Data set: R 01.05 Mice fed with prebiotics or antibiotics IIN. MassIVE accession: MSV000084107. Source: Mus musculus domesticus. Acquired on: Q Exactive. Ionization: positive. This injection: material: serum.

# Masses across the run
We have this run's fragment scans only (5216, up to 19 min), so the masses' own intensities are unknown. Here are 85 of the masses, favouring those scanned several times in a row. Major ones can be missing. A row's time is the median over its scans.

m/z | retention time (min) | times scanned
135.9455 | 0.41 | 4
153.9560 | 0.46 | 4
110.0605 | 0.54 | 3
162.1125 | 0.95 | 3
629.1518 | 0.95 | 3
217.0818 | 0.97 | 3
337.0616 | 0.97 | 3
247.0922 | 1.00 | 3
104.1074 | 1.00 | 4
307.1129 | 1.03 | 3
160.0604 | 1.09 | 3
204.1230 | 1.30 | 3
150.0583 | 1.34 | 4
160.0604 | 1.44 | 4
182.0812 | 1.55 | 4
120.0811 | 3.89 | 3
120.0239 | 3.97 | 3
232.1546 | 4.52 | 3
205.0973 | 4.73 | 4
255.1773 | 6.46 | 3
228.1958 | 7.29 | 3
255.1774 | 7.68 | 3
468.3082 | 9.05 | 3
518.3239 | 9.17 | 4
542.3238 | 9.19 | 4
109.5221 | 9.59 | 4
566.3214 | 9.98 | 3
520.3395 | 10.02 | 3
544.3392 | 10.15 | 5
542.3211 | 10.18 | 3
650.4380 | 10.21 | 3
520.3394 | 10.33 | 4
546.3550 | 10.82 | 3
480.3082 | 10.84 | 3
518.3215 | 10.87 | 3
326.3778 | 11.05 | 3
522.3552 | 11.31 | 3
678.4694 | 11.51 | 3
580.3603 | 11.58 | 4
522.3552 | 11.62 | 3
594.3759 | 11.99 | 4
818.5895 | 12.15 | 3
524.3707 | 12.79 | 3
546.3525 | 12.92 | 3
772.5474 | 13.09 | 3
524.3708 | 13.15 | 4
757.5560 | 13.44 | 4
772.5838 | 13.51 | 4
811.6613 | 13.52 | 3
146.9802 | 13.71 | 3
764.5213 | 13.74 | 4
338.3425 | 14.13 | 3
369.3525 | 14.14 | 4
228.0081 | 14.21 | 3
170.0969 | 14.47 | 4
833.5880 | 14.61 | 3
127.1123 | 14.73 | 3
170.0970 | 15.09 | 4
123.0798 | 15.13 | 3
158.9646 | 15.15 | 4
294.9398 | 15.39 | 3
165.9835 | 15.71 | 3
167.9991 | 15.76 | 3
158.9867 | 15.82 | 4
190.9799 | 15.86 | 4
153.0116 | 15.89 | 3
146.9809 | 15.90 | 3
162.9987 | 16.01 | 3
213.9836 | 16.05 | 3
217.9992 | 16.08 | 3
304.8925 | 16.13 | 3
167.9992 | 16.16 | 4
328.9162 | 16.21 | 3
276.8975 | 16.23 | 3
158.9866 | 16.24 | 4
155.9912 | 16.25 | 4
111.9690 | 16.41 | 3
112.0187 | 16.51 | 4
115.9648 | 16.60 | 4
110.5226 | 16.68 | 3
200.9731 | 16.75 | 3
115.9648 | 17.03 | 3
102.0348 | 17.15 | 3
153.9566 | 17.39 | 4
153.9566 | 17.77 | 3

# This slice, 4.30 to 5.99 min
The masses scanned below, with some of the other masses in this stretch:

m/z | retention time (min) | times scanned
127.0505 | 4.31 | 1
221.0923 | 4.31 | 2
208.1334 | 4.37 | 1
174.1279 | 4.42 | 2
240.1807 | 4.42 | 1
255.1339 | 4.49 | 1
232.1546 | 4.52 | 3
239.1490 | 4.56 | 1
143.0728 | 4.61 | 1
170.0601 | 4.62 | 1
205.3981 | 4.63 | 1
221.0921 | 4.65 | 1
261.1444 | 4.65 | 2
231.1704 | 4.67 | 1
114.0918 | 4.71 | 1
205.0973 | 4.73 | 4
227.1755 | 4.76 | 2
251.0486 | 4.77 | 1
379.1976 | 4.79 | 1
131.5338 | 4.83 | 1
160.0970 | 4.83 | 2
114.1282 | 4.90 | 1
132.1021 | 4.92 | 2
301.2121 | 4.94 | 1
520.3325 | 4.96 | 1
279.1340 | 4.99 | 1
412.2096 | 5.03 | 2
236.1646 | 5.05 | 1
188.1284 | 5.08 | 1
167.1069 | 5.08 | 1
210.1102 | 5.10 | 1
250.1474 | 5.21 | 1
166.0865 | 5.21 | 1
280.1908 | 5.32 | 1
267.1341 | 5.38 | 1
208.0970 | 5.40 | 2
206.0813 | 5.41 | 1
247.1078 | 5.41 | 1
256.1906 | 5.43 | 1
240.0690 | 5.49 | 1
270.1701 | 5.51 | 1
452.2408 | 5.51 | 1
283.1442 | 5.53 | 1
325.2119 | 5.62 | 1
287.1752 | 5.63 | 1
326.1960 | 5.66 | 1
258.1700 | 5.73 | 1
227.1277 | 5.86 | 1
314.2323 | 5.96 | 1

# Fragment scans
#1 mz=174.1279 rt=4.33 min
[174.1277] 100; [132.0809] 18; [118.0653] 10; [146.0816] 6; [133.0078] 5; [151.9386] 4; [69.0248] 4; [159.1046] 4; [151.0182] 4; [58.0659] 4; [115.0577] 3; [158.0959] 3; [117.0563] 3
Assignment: Tentatively 2,2,4-Trimethyl-1,2-dihydroquinoline, CC1=CC(C)(C)Nc2ccccc21 or a related isomer (C12H15N, [M+H]+). (p = 0.54).
Annotated peaks: 58.0659 = C3H8N+ | 118.0653 = C8H8N+ | 132.0809 = C9H10N+ | 159.1046 = C11H13N+• | 174.1277 = precursor
Chance of each structure for C12H15N [M+H]+: 2,2,4-Trimethyl-1,2-dihydroquinoline, CC1=CC(C)(C)Nc2ccccc21: 0.44 | none of these: 0.56

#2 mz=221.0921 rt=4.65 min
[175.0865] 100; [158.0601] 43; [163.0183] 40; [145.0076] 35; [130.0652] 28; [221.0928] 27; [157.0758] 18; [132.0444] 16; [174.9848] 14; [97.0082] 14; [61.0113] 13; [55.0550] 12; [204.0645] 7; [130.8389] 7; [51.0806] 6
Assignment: [M+H]+ of C11H12N2O3; best candidate, uncertain: Oxindolylalanine, NC(CC1C(=O)Nc2ccccc21)C(=O)O. (p = 0.54).
Annotated peaks: 55.0550 = C4H7+ | 130.0652 = C9H8N+ | 132.0444 = C8H6NO+ | 157.0758 = C10H9N2+ | 158.0601 = C10H8NO+ | 175.0865 = C10H11N2O+ | 221.0928 = precursor
Chance of each structure for C11H12N2O3 [M+H]+: Oxindolylalanine, NC(CC1C(=O)Nc2ccccc21)C(=O)O: 0.54 | O=C(O)C1CC2c3ccccc3NOC2N1: 0.05 | none of these: 0.41

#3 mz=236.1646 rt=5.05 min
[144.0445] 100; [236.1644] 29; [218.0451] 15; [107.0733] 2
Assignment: Ion formula probably C14H22NO2+. This scan alone may not settle the call. Much of the strong signal is not assigned to this ion.

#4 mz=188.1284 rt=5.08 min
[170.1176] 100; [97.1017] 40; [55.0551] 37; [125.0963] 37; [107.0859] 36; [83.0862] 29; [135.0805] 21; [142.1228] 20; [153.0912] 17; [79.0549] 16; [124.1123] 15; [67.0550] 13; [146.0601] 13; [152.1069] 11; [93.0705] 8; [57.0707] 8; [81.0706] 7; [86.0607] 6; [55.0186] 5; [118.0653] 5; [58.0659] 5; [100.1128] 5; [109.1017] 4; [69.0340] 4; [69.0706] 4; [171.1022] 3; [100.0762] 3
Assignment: [M+H]+ of C9H17NO3; best candidate, uncertain: 9-amino-9-oxononanoic acid, NC(=O)CCCCCCCC(=O)O. (p = 0.51). Class: Fatty Acyls.
Annotated peaks: 55.0186 = C3H3O+ | 55.0551 = C4H7+ | 57.0707 = C4H9+ | 58.0659 = C3H8N+ | 67.0550 = C5H7+ | 69.0340 = C4H5O+ | 69.0706 = C5H9+ | 79.0549 = C6H7+ | 81.0706 = C6H9+ | 83.0862 = C6H11+ | 86.0607 = C4H8NO+ | 93.0705 = C7H9+ | 97.1017 = C7H13+ | 100.1128 = C6H14N+ | 107.0859 = C8H11+ | 109.1017 = C8H13+ | 118.0653 = C8H8N+ | 124.1123 = C8H14N+ | 125.0963 = C8H13O+ | 135.0805 = C9H11O+ | 142.1228 = C8H16NO+ | 152.1069 = C9H14NO+ | 153.0912 = C9H13O2+ | 170.1176 = C9H16NO2+
Chance of each structure for C9H17NO3 [M+H]+: 9-amino-9-oxononanoic acid, NC(=O)CCCCCCCC(=O)O: 0.51 | 8-amino-7-oxononanoic acid, CC(N)C(=O)CCCCCC(=O)O: 0.07 | 8-amino-2-methyl-8-oxooctanoic acid, CC(CCCCCC(N)=O)C(=O)O: 0.05 | none of these: 0.37

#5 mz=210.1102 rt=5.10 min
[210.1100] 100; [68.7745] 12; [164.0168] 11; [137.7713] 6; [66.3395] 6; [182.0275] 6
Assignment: Appears at about the same time as scan 4, and together they fit one molecule, C9H17NO3, as [M+H]+ there and [M+Na]+ here. The ion is then C9H17NNaO3+.

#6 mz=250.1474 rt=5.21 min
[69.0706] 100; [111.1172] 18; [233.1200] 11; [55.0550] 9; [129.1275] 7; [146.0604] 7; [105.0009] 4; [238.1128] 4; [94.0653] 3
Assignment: Ion formula C11H24NO3S+; adduct and structure open. (p = 1.00). Class: Carboxylic acids and derivatives.
Annotated peaks: 55.0550 = C4H7+ | 69.0706 = C5H9+ | 105.0009 = C3H5O2S+ | 111.1172 = C8H15+ | 129.1275 = C8H17O+

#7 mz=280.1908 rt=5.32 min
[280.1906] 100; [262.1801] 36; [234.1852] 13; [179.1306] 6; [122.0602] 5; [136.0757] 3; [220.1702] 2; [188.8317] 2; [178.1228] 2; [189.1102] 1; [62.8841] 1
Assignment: C16H26NO3+; most likely C16H25NO3 as [M+H]+. No structure assigned. (p = 0.98).
Annotated peaks: 122.0602 = C7H8NO+ | 136.0757 = C8H10NO+ | 178.1228 = C11H16NO+ | 179.1306 = C11H17NO+• | 220.1702 = C14H22NO+ | 234.1852 = C15H24NO+ | 262.1801 = C16H24NO2+ | 280.1906 = precursor

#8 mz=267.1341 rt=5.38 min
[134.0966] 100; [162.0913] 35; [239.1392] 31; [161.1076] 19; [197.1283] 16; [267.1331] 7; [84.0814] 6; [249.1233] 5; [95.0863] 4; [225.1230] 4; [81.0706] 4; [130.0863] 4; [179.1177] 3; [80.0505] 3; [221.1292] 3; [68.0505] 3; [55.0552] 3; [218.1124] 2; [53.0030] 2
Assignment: C13H19N2O4+; most likely C13H18N2O4 as [M+H]+. No structure assigned. (p = 0.90). Class: Carboxylic acids and derivatives.
Annotated peaks: 84.0814 = C5H10N+ | 95.0863 = C7H11+ | 134.0966 = C9H12N+ | 161.1076 = C10H13N2+ | 162.0913 = C10H12NO+ | 197.1283 = C10H17N2O2+ | 239.1392 = C12H19N2O3+ | 249.1233 = C13H17N2O3+ | 267.1331 = precursor
Chance of each structure for C13H18N2O4 [M+H]+: CC(=O)NC(CCCCn1cccc1C=O)C(=O)O (in silico): 0.19 | none of these: 0.81

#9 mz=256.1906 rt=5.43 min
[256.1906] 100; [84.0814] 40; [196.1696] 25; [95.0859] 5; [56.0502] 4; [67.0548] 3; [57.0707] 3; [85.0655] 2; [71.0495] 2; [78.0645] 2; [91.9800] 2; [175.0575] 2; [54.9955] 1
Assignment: C14H26NO3+; most likely C14H25NO3 as [M+H]+. No structure assigned. (p = 0.91).
Annotated peaks: 56.0502 = C3H6N+ | 57.0707 = C4H9+ | 67.0548 = C5H7+ | 71.0495 = C4H7O+ | 84.0814 = C5H10N+ | 85.0655 = C5H9O+ | 95.0859 = C7H11+ | 196.1696 = C12H22NO+ | 256.1906 = precursor
Chance of each structure for C14H25NO3 [M+H]+: 2-[1-(2-hydroxycycloheptyl)piperidin-2-yl]acetic acid, O=C(O)CC1CCCCN1C1CCCCCC1O: 0.24 | none of these: 0.76

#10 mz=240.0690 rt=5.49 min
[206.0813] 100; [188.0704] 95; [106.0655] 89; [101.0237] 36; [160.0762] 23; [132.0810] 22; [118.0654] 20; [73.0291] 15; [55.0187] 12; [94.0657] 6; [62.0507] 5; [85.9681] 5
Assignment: C11H14NO3S+; most likely C11H13NO3S as [M+H]+. No structure assigned. (p = 0.99). Class: Benzene and substituted derivatives.
Annotated peaks: 55.0187 = C3H3O+ | 73.0291 = C3H5O2+ | 94.0657 = C6H8N+ | 101.0237 = C4H5O3+ | 106.0655 = C7H8N+ | 118.0654 = C8H8N+ | 132.0810 = C9H10N+ | 160.0762 = C10H10NO+ | 188.0704 = C11H10NO2+ | 206.0813 = C11H12NO3+
Chance of each structure for C11H13NO3S [M+H]+: O=C(O)CCC(=O)Nc1ccccc1CS (in silico): 0.20 | none of these: 0.80

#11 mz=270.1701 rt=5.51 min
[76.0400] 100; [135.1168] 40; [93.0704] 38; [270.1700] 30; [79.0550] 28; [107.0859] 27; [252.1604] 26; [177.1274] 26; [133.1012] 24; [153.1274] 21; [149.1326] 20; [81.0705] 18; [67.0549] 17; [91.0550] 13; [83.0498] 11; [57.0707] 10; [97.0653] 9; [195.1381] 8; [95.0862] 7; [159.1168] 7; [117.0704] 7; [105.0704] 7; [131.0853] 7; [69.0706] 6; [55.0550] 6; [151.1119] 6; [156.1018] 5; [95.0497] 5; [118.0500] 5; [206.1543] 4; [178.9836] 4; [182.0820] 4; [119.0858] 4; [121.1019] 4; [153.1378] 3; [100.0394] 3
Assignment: C14H24NO4+; most likely C14H23NO4 as [M+H]+. No structure assigned. (p = 0.71). Class: Carboxylic acids and derivatives.
Annotated peaks: 55.0550 = C4H7+ | 57.0707 = C4H9+ | 67.0549 = C5H7+ | 69.0706 = C5H9+ | 76.0400 = C2H6NO2+ | 79.0550 = C6H7+ | 81.0705 = C6H9+ | 83.0498 = C5H7O+ | 91.0550 = C7H7+ | 93.0704 = C7H9+ | 95.0497 = C6H7O+ | 95.0862 = C7H11+ | 97.0653 = C6H9O+ | 105.0704 = C8H9+ | 107.0859 = C8H11+ | 117.0704 = C9H9+ | 118.0500 = C4H8NO3+ | 131.0853 = C10H11+ | 133.1012 = C10H13+ | 135.1168 = C10H15+ | 149.1326 = C11H17+ | 151.1119 = C10H15O+ | 153.1274 = C10H17O+ | 156.1018 = C8H14NO2+ | 159.1168 = C12H15+ | 177.1274 = C12H17O+ | 195.1381 = C12H19O2+ | 206.1543 = C13H20NO+ | 252.1604 = C14H22NO3+ | 270.1700 = precursor
Chance of each structure for C14H23NO4 [M+H]+: CCCCCC1C(=O)CCC1CC(=O)NCC(=O)O (in silico): 0.12 | none of these: 0.88

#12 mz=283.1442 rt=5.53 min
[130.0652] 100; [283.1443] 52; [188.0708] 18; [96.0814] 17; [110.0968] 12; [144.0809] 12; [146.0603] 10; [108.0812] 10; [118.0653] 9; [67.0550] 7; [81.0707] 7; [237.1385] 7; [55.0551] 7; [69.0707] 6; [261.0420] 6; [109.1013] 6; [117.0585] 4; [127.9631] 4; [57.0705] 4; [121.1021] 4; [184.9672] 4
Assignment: C17H19N2O2+; most likely C17H18N2O2 as [M+H]+. No structure assigned. (p = 0.87). Class: Indoles and derivatives.
Annotated peaks: 55.0551 = C4H7+ | 67.0550 = C5H7+ | 69.0707 = C5H9+ | 81.0707 = C6H9+ | 96.0814 = C6H10N+ | 108.0812 = C7H10N+ | 109.1013 = C8H13+ | 110.0968 = C7H12N+ | 118.0653 = C8H8N+ | 130.0652 = C9H8N+ | 144.0809 = C10H10N+ | 146.0603 = C9H8NO+ | 188.0708 = C11H10NO2+ | 237.1385 = C16H17N2+ | 283.1443 = precursor
Chance of each structure for C17H18N2O2 [M+H]+: 2-(2,5-dimethylpyrrol-1-yl)-3-(1H-indol-3-yl)propanoic acid, Cc1ccc(C)n1C(Cc1c[nH]c2ccccc12)C(=O)O: 0.48 | 2-(3,4-dimethylpyrrol-1-yl)-3-(1H-indol-3-yl)propanoic acid, Cc1cn(C(Cc2c[nH]c3ccccc23)C(=O)O)cc1C: 0.05 | none of these: 0.47

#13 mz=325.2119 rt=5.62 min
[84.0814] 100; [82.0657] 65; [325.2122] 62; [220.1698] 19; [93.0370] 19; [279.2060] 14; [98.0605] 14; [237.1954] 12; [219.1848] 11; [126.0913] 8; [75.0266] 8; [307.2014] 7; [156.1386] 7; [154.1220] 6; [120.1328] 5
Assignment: Ion formula C17H29N2O4+; adduct and structure open. (p = 0.99). Class: Carboxylic acids and derivatives.
Annotated peaks: 82.0657 = C5H8N+ | 84.0814 = C5H10N+ | 98.0605 = C5H8NO+ | 126.0913 = C7H12NO+ | 156.1386 = C9H18NO+ | 220.1698 = C14H22NO+ | 307.2014 = C17H27N2O3+ | 325.2122 = precursor

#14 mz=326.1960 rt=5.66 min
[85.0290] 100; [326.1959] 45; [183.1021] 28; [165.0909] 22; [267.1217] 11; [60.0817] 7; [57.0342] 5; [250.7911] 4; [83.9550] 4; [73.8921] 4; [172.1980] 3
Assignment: Lipid: CAR 10:3;O (C17H27NO5, [M+H]+).
Annotated peaks: 57.0342 = C3H5O+ | 60.0817 = C3H10N+ | 85.0290 = C4H5O2+ | 165.0909 = C10H13O2+ | 183.1021 = C10H15O3+ | 326.1959 = precursor

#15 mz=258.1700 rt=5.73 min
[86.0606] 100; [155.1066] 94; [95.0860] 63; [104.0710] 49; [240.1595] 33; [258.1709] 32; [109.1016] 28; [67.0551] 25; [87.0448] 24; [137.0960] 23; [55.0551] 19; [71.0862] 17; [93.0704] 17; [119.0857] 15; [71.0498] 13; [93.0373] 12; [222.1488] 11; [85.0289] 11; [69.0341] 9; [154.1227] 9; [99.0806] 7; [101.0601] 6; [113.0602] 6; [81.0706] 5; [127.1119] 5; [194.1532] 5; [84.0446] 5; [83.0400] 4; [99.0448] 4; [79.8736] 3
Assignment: C13H24NO4+; most likely C13H23NO4 as [M+H]+. No structure assigned. (p = 0.87).
Annotated peaks: 55.0551 = C4H7+ | 67.0551 = C5H7+ | 69.0341 = C4H5O+ | 71.0498 = C4H7O+ | 71.0862 = C5H11+ | 81.0706 = C6H9+ | 84.0446 = C4H6NO+ | 85.0289 = C4H5O2+ | 86.0606 = C4H8NO+ | 87.0448 = C4H7O2+ | 93.0704 = C7H9+ | 95.0860 = C7H11+ | 99.0806 = C6H11O+ | 101.0601 = C5H9O2+ | 104.0710 = C4H10NO2+ | 109.1016 = C8H13+ | 113.0602 = C6H9O2+ | 119.0857 = C9H11+ | 127.1119 = C8H15O+ | 137.0960 = C9H13O+ | 154.1227 = C9H16NO+ | 155.1066 = C9H15O2+ | 222.1488 = C13H20NO2+ | 240.1595 = C13H22NO3+ | 258.1709 = precursor

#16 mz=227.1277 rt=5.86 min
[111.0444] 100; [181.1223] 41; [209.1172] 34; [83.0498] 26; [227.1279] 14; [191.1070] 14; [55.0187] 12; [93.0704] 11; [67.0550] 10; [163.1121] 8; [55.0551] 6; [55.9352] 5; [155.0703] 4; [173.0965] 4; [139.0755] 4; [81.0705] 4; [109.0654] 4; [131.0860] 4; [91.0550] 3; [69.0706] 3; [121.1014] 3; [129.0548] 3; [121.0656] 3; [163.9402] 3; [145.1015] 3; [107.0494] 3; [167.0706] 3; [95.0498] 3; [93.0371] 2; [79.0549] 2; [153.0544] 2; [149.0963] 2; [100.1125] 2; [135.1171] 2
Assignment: C12H19O4+; most likely C12H18O4 as [M+H]+. No structure assigned. (p = 0.85).
Annotated peaks: 55.0187 = C3H3O+ | 55.0551 = C4H7+ | 67.0550 = C5H7+ | 83.0498 = C5H7O+ | 93.0704 = C7H9+ | 111.0444 = C6H7O2+ | 155.0703 = C8H11O3+ | 163.1121 = C11H15O+ | 181.1223 = C11H17O2+ | 191.1070 = C12H15O2+ | 209.1172 = C12H17O3+ | 227.1279 = precursor

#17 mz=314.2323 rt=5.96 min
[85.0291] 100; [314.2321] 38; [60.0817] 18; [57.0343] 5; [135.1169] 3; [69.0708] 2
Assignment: Ion formula C17H32NO4+; adduct and structure open. (p = 1.00). Class: Fatty Acyls.
Annotated peaks: 57.0343 = C3H5O+ | 60.0817 = C3H10N+ | 85.0291 = C4H5O2+ | 314.2321 = precursor

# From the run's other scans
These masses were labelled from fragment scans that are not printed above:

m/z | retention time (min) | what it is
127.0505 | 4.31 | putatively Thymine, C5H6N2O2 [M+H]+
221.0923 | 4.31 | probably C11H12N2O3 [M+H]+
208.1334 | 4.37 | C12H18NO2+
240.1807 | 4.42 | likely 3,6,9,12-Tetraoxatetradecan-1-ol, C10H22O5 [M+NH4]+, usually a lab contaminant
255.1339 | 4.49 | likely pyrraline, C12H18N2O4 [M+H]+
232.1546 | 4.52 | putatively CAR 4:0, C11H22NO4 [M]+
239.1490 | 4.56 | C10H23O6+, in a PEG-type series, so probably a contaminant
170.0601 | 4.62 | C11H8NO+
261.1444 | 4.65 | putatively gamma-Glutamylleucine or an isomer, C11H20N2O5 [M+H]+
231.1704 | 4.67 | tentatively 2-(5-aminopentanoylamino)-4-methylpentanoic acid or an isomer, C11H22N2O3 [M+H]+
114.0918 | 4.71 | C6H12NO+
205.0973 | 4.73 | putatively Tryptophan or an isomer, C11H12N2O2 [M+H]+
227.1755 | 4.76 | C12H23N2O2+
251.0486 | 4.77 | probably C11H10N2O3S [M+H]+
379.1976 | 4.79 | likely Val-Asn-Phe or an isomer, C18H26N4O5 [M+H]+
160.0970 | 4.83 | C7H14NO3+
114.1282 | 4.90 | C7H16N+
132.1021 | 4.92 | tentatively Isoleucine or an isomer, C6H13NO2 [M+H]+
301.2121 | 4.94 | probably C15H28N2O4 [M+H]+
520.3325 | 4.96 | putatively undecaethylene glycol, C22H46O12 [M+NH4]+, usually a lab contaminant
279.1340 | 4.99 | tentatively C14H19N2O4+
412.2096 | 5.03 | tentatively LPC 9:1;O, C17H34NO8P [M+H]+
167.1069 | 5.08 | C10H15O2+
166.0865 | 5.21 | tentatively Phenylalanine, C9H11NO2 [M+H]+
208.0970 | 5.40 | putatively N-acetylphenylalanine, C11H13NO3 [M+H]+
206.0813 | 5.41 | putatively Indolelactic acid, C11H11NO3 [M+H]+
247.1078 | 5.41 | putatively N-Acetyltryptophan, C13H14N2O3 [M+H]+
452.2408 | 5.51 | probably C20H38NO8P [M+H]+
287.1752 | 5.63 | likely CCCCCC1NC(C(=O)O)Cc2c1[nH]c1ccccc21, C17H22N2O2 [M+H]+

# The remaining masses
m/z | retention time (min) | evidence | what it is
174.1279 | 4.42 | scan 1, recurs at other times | tentatively 2,2,4-Trimethyl-1,2-dihydroquinoline or an isomer, C12H15N [M+H]+, usually a lab contaminant (perhaps background, or a peak's tail)
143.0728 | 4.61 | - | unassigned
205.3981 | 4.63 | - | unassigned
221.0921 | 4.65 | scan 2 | tentatively Oxindolylalanine, C11H12N2O3 [M+H]+
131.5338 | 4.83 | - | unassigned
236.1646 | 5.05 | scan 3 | tentatively C14H22NO2+ (the spectrum may be mixed)
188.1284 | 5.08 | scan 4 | tentatively 9-amino-9-oxononanoic acid, C9H17NO3 [M+H]+
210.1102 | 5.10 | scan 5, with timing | probably [M+Na]+ of the molecule that gives 188.1284 (tentatively 9-amino-9-oxononanoic acid)
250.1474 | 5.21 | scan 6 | C11H24NO3S+
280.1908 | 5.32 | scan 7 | probably C16H25NO3 [M+H]+
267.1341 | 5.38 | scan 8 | probably C13H18N2O4 [M+H]+
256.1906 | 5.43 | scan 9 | probably C14H25NO3 [M+H]+
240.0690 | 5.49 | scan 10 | probably C11H13NO3S [M+H]+
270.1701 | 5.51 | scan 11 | probably C14H23NO4 [M+H]+
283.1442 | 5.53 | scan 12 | probably C17H18N2O2 [M+H]+
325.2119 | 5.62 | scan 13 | C17H29N2O4+
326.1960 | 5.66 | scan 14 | CAR 10:3;O, C17H27NO5 [M+H]+
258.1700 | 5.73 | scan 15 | probably C13H23NO4 [M+H]+
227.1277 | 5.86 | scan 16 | probably C12H18O4 [M+H]+
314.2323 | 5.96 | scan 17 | C17H32NO4+

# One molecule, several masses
- At 5.08 min, 2 masses probably come from one molecule, tentatively 9-amino-9-oxononanoic acid (C9H17NO3): 188.1284 [M+H]+ and 210.1102 [M+Na]+.